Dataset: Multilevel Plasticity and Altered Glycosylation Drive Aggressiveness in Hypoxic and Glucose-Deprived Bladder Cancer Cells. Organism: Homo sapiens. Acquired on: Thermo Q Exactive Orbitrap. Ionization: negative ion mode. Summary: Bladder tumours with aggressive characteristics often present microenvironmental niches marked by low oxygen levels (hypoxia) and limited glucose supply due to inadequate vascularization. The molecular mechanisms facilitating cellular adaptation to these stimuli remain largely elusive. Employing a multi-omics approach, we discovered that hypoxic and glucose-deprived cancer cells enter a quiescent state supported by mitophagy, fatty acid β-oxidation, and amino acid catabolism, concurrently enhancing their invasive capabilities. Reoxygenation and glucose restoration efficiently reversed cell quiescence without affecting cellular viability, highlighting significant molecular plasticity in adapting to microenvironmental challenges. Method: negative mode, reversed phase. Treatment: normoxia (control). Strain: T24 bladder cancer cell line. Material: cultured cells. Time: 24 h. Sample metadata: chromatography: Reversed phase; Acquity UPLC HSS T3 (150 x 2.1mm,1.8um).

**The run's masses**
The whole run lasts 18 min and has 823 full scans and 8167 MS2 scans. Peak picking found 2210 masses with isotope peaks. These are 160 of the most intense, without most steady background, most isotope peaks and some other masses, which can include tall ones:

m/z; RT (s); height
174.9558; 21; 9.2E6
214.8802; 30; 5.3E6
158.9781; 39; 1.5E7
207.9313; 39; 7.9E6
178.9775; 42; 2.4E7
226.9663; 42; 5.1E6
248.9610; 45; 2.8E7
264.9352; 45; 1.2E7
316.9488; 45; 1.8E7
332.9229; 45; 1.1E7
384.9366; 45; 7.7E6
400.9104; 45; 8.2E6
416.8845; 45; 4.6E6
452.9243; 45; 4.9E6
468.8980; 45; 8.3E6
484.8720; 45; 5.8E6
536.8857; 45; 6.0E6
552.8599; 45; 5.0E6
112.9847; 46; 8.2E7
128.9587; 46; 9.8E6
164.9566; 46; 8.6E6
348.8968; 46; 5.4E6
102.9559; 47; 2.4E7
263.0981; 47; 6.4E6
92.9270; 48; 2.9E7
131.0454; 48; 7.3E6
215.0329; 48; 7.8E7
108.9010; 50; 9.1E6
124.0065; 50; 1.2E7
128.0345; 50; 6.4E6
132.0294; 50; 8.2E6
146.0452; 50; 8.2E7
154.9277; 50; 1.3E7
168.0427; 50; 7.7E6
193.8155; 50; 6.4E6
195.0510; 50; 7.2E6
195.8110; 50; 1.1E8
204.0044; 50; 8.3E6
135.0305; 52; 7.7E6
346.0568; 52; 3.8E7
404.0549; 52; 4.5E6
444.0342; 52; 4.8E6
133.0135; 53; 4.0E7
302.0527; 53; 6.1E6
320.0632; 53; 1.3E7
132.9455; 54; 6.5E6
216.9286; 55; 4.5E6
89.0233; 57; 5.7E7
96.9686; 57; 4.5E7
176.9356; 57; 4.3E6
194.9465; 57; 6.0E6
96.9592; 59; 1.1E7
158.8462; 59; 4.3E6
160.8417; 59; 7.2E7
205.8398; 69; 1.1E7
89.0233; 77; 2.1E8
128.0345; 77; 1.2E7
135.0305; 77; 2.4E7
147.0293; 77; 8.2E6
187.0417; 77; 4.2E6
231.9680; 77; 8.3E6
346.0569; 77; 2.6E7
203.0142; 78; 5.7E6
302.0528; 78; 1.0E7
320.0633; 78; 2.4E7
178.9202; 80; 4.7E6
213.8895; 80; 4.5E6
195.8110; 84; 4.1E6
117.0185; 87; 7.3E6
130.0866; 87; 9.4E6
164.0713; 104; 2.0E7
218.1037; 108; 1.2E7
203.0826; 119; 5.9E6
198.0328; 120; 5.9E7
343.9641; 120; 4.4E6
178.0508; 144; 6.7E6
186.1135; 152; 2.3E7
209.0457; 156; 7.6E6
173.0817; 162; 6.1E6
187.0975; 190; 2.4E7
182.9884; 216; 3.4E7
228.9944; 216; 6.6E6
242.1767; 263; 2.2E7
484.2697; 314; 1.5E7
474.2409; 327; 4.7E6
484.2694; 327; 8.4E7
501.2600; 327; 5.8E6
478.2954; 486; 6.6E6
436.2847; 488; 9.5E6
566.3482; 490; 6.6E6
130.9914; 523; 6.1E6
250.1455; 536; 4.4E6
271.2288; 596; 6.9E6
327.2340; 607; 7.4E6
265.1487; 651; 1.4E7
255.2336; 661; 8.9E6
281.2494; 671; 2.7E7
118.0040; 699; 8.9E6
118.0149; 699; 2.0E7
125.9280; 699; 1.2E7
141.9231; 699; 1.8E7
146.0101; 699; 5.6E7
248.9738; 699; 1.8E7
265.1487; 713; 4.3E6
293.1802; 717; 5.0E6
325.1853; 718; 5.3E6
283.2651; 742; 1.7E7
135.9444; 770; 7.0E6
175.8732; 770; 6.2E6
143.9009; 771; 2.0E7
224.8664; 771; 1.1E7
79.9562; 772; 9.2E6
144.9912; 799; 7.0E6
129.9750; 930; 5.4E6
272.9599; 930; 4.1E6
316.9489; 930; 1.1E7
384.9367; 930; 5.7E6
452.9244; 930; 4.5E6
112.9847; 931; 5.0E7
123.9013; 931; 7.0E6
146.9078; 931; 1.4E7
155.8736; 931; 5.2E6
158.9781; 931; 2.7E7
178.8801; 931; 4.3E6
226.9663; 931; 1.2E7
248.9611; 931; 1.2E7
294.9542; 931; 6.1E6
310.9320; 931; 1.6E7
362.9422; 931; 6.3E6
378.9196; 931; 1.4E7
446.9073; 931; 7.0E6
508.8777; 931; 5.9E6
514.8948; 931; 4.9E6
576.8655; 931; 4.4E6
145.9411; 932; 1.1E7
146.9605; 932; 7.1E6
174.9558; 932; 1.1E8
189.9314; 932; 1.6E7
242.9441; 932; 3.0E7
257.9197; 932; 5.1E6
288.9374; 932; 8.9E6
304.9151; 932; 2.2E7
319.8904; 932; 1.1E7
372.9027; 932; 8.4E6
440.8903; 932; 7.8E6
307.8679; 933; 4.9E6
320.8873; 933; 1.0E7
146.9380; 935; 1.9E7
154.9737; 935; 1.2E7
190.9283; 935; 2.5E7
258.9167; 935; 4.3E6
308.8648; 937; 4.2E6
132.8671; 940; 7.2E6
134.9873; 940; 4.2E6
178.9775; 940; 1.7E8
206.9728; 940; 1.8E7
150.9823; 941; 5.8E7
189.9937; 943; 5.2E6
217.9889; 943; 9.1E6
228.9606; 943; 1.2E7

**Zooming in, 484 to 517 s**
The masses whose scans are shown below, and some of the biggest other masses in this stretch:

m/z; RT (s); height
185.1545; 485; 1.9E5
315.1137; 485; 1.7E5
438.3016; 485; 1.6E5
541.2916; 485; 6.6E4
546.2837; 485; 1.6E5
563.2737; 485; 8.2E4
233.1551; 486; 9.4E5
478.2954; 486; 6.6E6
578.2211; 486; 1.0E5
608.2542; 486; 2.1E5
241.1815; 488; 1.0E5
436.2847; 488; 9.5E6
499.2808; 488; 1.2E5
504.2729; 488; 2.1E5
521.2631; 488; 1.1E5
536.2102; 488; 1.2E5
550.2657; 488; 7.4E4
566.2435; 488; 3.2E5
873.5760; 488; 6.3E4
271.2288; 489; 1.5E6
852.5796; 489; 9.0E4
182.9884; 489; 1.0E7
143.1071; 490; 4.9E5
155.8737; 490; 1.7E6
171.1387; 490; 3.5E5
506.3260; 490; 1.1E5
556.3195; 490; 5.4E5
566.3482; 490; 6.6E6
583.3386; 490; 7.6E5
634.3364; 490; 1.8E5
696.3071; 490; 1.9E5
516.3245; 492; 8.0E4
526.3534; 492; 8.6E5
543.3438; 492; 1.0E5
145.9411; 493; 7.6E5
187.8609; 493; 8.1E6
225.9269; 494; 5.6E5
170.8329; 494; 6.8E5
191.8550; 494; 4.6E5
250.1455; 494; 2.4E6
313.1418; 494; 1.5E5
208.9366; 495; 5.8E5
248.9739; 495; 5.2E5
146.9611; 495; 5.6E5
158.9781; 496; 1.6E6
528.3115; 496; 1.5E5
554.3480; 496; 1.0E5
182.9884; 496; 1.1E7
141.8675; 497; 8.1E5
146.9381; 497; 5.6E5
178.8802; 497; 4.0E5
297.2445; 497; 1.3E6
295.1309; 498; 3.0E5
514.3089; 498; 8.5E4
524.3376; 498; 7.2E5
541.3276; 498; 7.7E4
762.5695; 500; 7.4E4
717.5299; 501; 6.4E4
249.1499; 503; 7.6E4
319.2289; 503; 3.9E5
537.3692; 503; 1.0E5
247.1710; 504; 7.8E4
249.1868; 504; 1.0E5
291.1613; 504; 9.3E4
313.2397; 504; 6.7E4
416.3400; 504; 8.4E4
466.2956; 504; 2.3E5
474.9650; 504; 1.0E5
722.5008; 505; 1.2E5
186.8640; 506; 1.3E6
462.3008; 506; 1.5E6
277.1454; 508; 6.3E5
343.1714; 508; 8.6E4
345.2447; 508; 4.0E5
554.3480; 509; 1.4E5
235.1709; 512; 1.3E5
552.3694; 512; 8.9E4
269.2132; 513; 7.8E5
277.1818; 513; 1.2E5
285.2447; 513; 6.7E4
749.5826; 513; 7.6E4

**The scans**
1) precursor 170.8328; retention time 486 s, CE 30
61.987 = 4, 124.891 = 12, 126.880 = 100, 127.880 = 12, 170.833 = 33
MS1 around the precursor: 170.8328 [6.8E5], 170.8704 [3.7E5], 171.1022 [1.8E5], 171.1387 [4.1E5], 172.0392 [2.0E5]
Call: Reads as inorganic or metal-containing ion. The spectrum may be mixed.

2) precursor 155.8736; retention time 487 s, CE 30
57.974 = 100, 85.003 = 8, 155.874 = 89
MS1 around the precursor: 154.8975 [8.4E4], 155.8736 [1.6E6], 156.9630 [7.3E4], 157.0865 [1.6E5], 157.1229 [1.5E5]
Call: Reads as inorganic or metal-containing ion.

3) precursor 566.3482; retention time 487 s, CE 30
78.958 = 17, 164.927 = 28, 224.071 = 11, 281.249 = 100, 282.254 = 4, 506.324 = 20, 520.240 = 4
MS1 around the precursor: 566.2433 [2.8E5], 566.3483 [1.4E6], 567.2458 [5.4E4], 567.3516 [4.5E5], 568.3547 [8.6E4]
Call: lysophosphatidylcholine; LPC 18:1; C26H52NO7P; [M+HCOO]-.
Peaks: 78.958 O3P-; 224.071 C14H10NO2-; 281.249 C18H33O2-; 506.324 C25H49NO7P- (C2H4O2 lost)

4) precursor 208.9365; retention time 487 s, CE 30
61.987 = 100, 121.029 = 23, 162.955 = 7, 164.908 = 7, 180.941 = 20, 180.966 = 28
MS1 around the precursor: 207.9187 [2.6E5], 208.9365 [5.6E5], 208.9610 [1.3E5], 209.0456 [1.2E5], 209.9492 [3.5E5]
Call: Reads as inorganic or metal-containing ion.

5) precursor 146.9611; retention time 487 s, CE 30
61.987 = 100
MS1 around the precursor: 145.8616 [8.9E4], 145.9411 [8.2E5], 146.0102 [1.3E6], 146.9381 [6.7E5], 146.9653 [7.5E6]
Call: Reads as inorganic or metal-containing ion. The spectrum may be mixed.

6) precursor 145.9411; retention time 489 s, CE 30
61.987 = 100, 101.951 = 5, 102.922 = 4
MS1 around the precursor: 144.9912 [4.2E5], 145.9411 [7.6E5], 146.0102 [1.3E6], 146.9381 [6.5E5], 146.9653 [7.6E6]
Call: Reads as inorganic or metal-containing ion. The spectrum may be mixed.

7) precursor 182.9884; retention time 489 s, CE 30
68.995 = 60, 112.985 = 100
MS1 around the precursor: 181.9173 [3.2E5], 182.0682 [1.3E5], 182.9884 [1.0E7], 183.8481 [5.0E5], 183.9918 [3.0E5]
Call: The ion is C3HF6O2-.
Peaks: 68.995 CF3- (C2HF3O2 lost); 112.985 C2F3O2- (CHF3 lost)

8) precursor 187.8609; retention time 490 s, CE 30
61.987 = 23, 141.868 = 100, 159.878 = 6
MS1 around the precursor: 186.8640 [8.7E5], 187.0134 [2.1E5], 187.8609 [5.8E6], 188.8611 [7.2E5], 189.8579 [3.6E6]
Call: Reads as inorganic or metal-containing ion.

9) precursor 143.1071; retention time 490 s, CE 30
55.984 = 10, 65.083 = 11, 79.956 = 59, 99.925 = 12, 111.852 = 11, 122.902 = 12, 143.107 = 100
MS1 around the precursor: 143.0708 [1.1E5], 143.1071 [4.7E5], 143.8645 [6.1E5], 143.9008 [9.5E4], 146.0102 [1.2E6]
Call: Reads as inorganic or metal-containing ion. A better scan would help confirm this. The spectrum may be mixed.

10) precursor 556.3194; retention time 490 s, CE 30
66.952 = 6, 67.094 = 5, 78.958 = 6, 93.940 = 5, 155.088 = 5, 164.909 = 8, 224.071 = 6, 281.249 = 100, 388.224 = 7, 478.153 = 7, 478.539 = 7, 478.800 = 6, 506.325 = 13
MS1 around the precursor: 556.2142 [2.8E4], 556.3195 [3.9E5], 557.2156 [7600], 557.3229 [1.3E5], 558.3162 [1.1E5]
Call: Comes out with scan 3, and together they fit one molecule, C26H52NO7P, as [M+HCOO]- there and [M+Cl]- here. A weak lead: LPC 18:1, C26H52NO7P, [M+Cl]-.
Peaks: 281.249 C18H33O2-; 388.224 C20H35ClNO4-

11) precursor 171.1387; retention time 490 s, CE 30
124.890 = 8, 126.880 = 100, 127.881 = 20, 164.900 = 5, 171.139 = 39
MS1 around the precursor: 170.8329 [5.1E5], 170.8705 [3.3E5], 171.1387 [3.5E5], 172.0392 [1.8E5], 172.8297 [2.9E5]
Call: C10H19O2-; most likely C10H20O2 as [M-H]-. No structure assigned. Some main peaks are unassigned, so the spectrum may be mixed. The spectrum may be mixed.

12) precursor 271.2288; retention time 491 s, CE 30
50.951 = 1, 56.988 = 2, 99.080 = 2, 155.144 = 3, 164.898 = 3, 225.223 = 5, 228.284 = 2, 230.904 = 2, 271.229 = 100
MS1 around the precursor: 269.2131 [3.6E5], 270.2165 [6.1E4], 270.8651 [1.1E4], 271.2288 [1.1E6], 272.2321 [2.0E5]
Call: Tentative composition C16H31O3-.

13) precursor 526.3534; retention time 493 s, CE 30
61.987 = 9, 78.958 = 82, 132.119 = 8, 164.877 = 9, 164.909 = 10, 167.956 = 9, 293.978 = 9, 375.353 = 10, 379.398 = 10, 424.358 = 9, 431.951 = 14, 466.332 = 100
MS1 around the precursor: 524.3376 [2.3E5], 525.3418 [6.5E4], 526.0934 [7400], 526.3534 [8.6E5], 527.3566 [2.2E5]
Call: The ion is C25H53NO8P-. A better scan would help confirm this.

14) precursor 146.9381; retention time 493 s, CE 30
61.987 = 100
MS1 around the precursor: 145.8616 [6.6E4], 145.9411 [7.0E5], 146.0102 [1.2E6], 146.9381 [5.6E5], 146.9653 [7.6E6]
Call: Reads as inorganic or metal-containing ion. The spectrum may be mixed.

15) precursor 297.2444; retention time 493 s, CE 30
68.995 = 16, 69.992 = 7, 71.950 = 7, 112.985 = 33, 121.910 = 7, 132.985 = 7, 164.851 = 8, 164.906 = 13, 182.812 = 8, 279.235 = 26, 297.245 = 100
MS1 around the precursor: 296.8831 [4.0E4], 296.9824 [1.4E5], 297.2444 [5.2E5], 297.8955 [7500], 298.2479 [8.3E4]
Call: Tentative composition C18H33O3-.

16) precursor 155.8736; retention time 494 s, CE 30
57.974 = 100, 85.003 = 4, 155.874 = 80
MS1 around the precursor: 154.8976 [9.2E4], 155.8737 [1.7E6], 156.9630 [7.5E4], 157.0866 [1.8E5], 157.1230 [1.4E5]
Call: Reads as inorganic or metal-containing ion.

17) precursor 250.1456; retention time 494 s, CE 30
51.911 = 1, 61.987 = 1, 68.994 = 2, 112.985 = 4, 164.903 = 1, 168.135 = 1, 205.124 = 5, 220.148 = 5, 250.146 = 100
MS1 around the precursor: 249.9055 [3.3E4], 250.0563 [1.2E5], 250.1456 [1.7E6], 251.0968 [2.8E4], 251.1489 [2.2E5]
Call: Tentative composition C14H20NO3-.

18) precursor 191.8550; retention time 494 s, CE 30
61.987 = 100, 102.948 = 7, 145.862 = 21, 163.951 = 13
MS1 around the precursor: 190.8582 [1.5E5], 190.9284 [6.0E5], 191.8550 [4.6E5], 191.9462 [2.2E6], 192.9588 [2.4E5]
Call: Reads as inorganic or metal-containing ion. The spectrum may be mixed.

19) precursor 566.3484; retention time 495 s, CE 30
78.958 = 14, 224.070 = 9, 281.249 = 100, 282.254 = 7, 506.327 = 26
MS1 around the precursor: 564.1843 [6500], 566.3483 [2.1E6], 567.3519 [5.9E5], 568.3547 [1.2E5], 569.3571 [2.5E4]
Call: Level 3: LPC 18:1 | C26H52NO7P | [M+HCOO]-.
Peaks: 78.958 O3P-; 224.070 C14H10NO2-; 281.249 C18H33O2-

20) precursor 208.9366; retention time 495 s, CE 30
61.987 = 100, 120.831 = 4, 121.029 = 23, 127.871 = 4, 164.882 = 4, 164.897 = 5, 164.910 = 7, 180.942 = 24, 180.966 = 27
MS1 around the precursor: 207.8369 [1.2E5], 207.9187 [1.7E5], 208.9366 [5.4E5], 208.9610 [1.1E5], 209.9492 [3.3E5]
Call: Reads as inorganic or metal-containing ion.

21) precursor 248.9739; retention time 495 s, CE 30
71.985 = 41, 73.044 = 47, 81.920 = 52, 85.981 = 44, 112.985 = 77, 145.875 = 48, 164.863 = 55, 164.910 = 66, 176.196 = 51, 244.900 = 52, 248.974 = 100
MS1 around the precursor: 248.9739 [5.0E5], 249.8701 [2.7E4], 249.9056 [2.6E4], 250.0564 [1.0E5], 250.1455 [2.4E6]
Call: Reads as inorganic or metal-containing ion.

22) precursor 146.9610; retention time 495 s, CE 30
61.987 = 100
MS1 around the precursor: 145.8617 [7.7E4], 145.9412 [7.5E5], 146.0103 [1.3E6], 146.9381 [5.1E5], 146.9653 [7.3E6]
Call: Reads as inorganic or metal-containing ion. The spectrum may be mixed.

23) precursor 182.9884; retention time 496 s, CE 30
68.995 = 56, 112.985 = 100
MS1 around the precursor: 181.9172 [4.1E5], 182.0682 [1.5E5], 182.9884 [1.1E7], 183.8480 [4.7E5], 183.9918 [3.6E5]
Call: The ion is C3HF6O2-. Likely class: Organooxygen compounds.
Peaks: 68.995 CF3- (C2HF3O2 lost); 112.985 C2F3O2- (CHF3 lost)

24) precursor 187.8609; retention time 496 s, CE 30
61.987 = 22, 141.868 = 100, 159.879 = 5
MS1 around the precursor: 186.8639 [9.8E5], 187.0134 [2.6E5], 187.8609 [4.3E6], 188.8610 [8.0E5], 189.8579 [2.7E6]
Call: Reads as inorganic or metal-containing ion.

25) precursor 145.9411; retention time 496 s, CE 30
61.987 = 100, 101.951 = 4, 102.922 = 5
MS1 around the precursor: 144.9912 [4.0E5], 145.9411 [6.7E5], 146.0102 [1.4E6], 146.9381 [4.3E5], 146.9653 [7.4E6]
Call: Reads as inorganic or metal-containing ion. The spectrum may be mixed.

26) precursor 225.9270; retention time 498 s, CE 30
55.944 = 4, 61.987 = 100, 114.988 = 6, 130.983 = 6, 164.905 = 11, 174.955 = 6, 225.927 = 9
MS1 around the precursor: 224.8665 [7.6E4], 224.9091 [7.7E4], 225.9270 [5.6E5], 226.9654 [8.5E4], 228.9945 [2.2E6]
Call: Reads as inorganic or metal-containing ion.

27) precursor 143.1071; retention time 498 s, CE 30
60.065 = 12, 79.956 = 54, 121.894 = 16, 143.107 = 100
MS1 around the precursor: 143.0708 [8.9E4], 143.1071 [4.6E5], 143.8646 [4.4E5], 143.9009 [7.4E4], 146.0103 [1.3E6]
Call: Tentative composition C8H15O2-. The spectrum may be mixed.

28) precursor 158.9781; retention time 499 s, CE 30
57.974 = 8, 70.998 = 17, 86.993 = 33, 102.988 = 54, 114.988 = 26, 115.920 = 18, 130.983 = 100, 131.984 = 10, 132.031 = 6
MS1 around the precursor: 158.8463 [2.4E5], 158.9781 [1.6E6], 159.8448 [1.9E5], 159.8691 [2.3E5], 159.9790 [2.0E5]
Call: Neutral losses: CO to 130.983, CO2 to 114.988.

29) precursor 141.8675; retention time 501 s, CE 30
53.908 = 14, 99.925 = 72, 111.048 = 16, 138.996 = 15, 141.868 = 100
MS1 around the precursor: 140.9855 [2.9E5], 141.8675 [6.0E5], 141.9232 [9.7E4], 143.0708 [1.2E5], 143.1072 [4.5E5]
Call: Reads as inorganic or metal-containing ion.

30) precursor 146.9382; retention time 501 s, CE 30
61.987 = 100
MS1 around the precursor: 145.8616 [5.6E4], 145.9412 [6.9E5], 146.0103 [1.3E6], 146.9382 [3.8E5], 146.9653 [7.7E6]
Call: Reads as inorganic or metal-containing ion. The spectrum may be mixed.

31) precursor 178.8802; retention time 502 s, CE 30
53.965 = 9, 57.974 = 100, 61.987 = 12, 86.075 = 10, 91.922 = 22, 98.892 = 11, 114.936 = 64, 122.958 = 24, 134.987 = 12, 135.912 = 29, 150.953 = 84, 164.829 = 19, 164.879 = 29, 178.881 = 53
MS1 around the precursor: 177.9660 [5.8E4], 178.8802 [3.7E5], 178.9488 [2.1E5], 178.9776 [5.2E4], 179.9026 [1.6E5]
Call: Reads as inorganic or metal-containing ion. The spectrum may be mixed.

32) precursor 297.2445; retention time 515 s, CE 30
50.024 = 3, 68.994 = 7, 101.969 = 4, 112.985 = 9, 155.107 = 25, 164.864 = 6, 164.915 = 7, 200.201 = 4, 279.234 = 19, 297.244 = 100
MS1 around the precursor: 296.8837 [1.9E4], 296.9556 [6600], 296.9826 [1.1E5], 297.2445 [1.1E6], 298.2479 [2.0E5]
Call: The ion is C18H33O3-. Likely class: Fatty Acyls.
Peaks: 155.107 C9H15O2- (C9H18O lost); 279.234 C18H31O2- (H2O lost); 297.244 precursor

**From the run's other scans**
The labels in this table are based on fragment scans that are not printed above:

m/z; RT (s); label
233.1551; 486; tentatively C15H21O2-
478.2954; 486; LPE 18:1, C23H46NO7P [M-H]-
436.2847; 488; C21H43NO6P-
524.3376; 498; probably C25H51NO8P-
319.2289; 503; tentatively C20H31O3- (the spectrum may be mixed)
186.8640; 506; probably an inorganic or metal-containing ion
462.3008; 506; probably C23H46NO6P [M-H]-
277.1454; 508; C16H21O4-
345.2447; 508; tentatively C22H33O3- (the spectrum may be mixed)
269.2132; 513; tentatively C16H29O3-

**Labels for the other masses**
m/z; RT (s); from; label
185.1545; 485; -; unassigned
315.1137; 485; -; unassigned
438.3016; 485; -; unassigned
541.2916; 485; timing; probably [M+NO3]- of the molecule that gives 478.2954 (LPE 18:1)
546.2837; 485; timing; probably [M-H+HCOONa]- of the molecule that gives 478.2954 (LPE 18:1)
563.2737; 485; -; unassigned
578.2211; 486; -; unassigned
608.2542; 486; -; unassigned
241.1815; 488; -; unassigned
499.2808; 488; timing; probably [M+NO3]- of the molecule that gives 436.2847 (C21H44NO6P)
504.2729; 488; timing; probably [M-H+HCOONa]- of the molecule that gives 436.2847 (C21H44NO6P)
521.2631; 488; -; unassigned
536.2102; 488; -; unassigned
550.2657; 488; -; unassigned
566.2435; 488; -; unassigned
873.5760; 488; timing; probably [2M-H]- of the molecule that gives 436.2847 (C21H44NO6P)
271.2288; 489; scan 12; tentatively C16H31O3-
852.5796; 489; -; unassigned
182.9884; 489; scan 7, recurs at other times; C3HF6O2- (perhaps background, or a peak's tail)
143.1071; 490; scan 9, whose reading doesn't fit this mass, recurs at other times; unassigned (perhaps background, or a peak's tail)
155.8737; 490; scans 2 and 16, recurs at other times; probably an inorganic or metal-containing ion (perhaps background, or a peak's tail)
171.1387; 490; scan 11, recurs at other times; probably C10H20O2 [M-H]- (the spectrum may be mixed) (perhaps background, or a peak's tail)
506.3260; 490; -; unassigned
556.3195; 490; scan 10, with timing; probably [M+Cl]- of the molecule that gives 566.3482 (LPC 18:1)
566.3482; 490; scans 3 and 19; LPC 18:1, C26H52NO7P [M+HCOO]-
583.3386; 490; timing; probably [M+NO3]- of the molecule that gives 566.3482 (LPC 18:1)
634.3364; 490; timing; probably [M+HCOO+HCOONa]- of the molecule that gives 566.3482 (LPC 18:1)
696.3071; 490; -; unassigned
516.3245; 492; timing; probably [M+Cl]- of the molecule that gives 526.3534 (C24H52NO6P)
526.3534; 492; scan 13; probably C25H53NO8P-, which with 516.3245 and 543.3438 fits [M+HCOO]- of C24H52NO6P
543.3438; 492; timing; probably [M+NO3]- of the molecule that gives 526.3534 (C24H52NO6P)
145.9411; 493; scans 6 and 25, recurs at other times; probably an inorganic or metal-containing ion (perhaps background, or a peak's tail)
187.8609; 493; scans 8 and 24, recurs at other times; probably an inorganic or metal-containing ion (perhaps background, or a peak's tail)
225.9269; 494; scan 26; probably an inorganic or metal-containing ion
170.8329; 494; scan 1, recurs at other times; probably an inorganic or metal-containing ion (perhaps background, or a peak's tail)
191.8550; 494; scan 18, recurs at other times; probably an inorganic or metal-containing ion (perhaps background, or a peak's tail)
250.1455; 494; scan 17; tentatively C14H20NO3-
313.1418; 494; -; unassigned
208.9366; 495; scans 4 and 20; probably an inorganic or metal-containing ion
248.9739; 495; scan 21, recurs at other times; probably an inorganic or metal-containing ion (perhaps background, or a peak's tail)
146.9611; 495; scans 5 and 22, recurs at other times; probably an inorganic or metal-containing ion (perhaps background, or a peak's tail)
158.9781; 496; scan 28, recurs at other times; unassigned (perhaps background, or a peak's tail)
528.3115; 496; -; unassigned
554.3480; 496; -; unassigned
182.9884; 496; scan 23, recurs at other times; C3HF6O2- (perhaps background, or a peak's tail)
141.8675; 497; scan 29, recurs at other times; probably an inorganic or metal-containing ion (perhaps background, or a peak's tail)
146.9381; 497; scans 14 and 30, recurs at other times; probably an inorganic or metal-containing ion (perhaps background, or a peak's tail)
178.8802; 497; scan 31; probably an inorganic or metal-containing ion
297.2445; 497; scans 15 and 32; tentatively C18H33O3-
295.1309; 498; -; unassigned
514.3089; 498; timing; probably [M+Cl]- of the molecule that gives 524.3376 (C24H50NO6P)
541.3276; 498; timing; probably [M+NO3]- of the molecule that gives 524.3376 (C24H50NO6P)
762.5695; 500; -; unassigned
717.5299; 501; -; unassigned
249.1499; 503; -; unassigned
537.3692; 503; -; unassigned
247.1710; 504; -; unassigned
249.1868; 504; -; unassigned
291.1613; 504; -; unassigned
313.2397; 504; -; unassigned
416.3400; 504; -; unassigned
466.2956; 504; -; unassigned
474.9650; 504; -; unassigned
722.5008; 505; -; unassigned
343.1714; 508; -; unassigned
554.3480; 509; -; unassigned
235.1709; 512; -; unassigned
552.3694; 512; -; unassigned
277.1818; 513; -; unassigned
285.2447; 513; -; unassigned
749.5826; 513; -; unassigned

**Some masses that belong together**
- At 486 s, 3 masses probably come from one molecule, LPE 18:1 (C23H46NO7P): 478.2954 [M-H]-, 541.2916 [M+NO3]- and 546.2837 [M-H+HCOONa]-.
- At 488 s, 4 masses probably come from one molecule, C21H44NO6P: 436.2847 [M-H]-, 499.2808 [M+NO3]-, 504.2729 [M-H+HCOONa]- and 873.5760 [2M-H]-.
- At 490 s, 4 masses probably come from one molecule, LPC 18:1 (C26H52NO7P): 566.3482 [M+HCOO]-, 556.3195 [M+Cl]-, 583.3386 [M+NO3]- and 634.3364 [M+HCOO+HCOONa]-.
- At 492 s, 3 masses probably come from one molecule, C24H52NO6P: 526.3534 [M+HCOO]-, 516.3245 [M+Cl]- and 543.3438 [M+NO3]-.
- At 498 s, 3 masses probably come from one molecule, C24H50NO6P: 524.3376 [M+HCOO]-, 514.3089 [M+Cl]- and 541.3276 [M+NO3]-.